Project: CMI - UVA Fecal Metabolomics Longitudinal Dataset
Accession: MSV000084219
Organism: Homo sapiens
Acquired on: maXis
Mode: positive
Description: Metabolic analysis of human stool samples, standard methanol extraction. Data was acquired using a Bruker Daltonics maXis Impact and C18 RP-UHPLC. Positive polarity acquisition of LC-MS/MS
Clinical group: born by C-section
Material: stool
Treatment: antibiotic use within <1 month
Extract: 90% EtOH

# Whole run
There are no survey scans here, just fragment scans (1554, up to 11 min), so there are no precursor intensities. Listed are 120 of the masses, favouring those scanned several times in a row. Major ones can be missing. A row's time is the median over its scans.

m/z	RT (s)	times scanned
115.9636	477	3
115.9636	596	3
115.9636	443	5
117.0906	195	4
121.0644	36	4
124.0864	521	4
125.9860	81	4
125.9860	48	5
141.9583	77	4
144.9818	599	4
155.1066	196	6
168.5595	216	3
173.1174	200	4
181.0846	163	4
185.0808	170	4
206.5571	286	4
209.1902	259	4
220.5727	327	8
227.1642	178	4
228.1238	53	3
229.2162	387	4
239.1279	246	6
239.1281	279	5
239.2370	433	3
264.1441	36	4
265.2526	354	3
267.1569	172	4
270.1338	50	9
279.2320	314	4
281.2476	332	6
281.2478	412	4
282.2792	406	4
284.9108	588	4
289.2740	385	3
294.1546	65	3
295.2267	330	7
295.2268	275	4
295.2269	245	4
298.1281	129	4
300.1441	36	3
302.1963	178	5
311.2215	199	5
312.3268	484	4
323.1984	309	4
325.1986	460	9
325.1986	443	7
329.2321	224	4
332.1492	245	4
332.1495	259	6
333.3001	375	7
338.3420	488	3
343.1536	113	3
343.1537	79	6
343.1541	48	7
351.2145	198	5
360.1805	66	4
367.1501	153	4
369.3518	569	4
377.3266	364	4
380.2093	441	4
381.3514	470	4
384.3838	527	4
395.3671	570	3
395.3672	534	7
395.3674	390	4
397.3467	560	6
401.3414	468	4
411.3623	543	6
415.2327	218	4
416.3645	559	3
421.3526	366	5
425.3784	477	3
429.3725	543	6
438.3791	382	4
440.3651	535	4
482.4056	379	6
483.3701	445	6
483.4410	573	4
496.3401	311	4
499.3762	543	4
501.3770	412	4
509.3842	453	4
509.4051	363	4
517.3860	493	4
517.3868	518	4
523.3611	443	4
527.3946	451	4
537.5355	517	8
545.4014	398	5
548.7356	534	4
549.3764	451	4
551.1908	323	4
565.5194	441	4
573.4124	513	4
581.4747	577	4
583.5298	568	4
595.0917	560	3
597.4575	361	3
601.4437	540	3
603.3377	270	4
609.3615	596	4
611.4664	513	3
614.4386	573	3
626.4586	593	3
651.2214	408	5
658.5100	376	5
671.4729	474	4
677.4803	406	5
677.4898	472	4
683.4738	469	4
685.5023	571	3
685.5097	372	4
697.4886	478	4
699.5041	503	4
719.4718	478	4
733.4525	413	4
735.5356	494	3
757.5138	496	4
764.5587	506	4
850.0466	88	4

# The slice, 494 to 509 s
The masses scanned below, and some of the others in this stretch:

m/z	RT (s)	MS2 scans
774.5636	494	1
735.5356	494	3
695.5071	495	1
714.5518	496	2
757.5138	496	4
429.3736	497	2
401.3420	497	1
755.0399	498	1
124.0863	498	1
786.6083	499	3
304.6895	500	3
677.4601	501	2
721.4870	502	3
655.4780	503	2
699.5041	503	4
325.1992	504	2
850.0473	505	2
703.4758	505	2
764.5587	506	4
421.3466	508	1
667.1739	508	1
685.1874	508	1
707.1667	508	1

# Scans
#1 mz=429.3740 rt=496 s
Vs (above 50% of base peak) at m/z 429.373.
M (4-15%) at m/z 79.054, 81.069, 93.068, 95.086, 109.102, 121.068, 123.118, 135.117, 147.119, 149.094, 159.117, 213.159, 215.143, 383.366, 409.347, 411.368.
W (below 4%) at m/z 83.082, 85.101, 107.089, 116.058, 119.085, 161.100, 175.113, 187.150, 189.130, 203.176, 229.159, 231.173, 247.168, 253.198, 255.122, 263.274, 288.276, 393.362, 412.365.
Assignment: Ion formula probably C29H49O2+.

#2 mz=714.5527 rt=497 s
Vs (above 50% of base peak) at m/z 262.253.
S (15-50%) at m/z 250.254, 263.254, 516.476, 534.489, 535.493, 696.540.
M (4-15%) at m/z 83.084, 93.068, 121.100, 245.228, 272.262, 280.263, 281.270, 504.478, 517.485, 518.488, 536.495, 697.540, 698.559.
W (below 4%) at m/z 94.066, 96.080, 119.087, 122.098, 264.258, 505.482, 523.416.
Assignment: Precursor loses H2O to 696.540, C6H12O6 to 534.489. Fragments: 696.540 C40H74NO8+, 534.489 C34H64NO3+, 516.476 C34H62NO2+, 504.478 C33H62NO2+, 280.263 C18H34NO+, 121.100 C9H13+. Ion formula C40H76NO9+; adduct and structure open.

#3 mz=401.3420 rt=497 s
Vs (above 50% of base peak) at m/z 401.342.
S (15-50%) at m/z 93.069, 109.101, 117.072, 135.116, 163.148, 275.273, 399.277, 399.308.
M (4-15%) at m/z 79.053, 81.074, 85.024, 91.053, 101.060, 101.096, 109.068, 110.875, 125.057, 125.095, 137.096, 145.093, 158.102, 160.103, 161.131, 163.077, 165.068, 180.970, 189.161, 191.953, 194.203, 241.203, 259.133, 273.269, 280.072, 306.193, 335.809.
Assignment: Ion formula probably C27H45O2+.

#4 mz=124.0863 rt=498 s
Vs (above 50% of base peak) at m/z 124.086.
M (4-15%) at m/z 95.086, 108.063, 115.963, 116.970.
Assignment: Likely inorganic or metal-containing ion. This scan alone may not settle the call.

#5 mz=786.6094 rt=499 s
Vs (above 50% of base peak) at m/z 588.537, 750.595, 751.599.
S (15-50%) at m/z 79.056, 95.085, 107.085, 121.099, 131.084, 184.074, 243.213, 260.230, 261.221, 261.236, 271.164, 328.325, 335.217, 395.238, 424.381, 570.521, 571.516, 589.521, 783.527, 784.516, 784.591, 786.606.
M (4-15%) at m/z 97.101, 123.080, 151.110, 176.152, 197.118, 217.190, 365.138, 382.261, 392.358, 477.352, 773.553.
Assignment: Low-mass fragments fit 123.080 C8H11O+, 107.085 C8H11+, 97.101 C7H13+, 95.085 C7H11+.

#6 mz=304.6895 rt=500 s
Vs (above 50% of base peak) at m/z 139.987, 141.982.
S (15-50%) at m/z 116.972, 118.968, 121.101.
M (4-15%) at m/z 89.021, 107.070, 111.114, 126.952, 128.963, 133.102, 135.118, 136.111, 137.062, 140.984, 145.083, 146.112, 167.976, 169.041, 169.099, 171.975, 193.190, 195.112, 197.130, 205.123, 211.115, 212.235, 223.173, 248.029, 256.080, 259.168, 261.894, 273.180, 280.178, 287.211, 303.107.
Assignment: Unassigned.

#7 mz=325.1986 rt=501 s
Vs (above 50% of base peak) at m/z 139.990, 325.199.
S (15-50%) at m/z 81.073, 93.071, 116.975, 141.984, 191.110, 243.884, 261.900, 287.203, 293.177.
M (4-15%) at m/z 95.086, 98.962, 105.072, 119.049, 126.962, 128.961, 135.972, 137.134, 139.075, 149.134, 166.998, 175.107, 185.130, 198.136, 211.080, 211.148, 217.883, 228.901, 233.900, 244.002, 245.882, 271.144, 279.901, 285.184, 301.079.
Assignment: Low-mass fragments fit 95.086 C7H11+.

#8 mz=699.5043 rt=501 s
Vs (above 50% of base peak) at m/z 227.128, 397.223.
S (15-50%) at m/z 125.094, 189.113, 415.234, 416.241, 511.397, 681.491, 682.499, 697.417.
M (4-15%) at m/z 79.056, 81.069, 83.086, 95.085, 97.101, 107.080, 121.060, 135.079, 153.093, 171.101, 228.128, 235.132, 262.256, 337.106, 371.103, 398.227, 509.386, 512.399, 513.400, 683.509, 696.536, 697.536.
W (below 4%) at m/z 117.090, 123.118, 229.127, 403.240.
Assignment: Precursor loses H2O to 681.491. Likely formula C39H70O10 ([M+H]+, ion C39H71O10+).

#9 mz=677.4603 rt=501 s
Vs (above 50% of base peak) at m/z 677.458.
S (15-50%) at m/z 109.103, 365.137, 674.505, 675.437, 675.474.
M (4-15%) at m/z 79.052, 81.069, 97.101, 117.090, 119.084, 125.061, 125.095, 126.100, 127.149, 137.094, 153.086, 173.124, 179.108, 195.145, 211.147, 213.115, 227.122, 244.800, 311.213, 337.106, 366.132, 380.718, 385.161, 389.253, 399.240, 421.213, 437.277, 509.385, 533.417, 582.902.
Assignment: Low-mass fragments fit 125.095 C8H13O+, 97.101 C7H13+, 81.069 C6H9+.

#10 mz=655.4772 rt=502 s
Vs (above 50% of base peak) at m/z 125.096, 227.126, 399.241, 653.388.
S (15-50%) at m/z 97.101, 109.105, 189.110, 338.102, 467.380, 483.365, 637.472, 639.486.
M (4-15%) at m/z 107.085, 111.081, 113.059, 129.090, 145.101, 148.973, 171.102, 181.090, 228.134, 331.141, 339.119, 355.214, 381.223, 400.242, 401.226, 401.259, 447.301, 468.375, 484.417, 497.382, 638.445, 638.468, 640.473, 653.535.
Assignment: Low-mass fragments fit 171.102 C9H15O3+, 145.101 C11H13+, 125.096 C8H13O+, 107.085 C8H11+, 97.101 C7H13+.

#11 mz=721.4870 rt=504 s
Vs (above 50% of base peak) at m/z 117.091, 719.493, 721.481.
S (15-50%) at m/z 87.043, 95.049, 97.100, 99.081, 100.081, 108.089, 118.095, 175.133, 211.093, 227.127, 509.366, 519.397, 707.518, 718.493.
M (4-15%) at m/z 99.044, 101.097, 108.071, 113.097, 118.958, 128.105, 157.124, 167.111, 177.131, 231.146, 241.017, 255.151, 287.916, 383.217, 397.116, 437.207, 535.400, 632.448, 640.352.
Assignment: Appears at about the same time as scan 8, and together they fit one molecule, C39H70O10, as [M+H]+ there and [M+Na]+ here. That would make the ion C39H70NaO10+.

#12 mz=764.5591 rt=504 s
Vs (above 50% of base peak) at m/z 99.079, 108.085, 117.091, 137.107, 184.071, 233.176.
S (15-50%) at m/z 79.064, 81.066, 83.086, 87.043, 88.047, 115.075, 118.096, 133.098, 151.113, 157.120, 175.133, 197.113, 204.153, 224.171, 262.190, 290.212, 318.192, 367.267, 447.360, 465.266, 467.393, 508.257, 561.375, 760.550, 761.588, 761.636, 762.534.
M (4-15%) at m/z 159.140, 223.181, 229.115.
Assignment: Fragments: 175.133 C9H19O3+, 117.091 C6H13O2+, 115.075 C6H11O2+, 99.079 C6H11O+, 87.043 C4H7O2+, 83.086 C6H11+. Ion formula probably C44H79NO7P+.

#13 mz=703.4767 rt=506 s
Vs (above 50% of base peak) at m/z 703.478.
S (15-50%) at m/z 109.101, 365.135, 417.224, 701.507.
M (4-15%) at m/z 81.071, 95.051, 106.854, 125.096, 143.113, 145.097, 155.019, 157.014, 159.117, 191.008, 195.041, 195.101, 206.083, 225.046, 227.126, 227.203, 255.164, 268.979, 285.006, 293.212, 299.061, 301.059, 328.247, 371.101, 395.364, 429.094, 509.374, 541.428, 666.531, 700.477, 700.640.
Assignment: Low-mass fragments fit 159.117 C12H15+, 145.097 C6H13N2O2+, 125.096 C8H13O+, 109.101 C8H13+.

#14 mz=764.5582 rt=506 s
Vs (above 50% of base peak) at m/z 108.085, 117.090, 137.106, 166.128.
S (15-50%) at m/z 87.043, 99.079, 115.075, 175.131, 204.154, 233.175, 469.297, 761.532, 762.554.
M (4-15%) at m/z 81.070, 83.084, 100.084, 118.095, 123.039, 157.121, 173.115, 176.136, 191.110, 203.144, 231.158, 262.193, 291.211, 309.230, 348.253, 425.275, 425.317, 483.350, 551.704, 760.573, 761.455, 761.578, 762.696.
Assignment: Low-mass fragments fit 115.075 C6H11O2+, 81.070 C6H9+.

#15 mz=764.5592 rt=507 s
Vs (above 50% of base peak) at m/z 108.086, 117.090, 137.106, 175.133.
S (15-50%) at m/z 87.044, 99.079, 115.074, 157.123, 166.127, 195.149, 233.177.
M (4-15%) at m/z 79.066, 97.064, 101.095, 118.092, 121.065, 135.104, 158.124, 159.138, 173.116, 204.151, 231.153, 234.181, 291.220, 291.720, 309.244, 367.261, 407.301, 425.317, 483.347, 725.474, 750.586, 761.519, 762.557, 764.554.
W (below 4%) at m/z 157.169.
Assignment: Low-mass fragments fit 159.138 C9H19O2+, 121.065 C8H9O+, 87.044 C4H7O2+.

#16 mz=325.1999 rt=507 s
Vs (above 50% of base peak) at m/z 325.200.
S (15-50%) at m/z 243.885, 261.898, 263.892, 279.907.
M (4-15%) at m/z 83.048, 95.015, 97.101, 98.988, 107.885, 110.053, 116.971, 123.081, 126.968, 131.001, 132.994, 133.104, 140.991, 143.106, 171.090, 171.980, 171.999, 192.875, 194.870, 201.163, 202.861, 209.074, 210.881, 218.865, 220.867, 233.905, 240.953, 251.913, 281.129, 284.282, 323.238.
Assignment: Low-mass fragments fit 97.101 C7H13+.

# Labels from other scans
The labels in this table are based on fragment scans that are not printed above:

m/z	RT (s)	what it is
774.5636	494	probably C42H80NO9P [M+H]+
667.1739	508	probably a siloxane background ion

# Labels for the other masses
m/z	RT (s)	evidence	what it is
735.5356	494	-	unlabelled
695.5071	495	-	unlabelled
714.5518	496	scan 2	probably C40H76NO9+
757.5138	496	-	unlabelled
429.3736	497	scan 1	tentatively C29H49O2+
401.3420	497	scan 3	tentatively C27H45O2+
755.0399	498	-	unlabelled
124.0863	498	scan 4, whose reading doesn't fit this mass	unlabelled
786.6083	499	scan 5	unlabelled
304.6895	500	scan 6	unlabelled
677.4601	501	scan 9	unlabelled
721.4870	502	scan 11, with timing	probably [M+Na]+ of the molecule that gives 699.5041 (C39H70O10)
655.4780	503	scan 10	unlabelled
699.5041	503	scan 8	probably C39H70O10 [M+H]+
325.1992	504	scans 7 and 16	unlabelled
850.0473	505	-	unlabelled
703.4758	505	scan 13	unlabelled
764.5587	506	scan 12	tentatively C44H79NO7P+
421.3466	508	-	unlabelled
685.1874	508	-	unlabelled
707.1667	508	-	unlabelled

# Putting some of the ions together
- At 503 s, 2 masses probably come from one molecule, C39H70O10: 699.5041 [M+H]+ and 721.4870 [M+Na]+.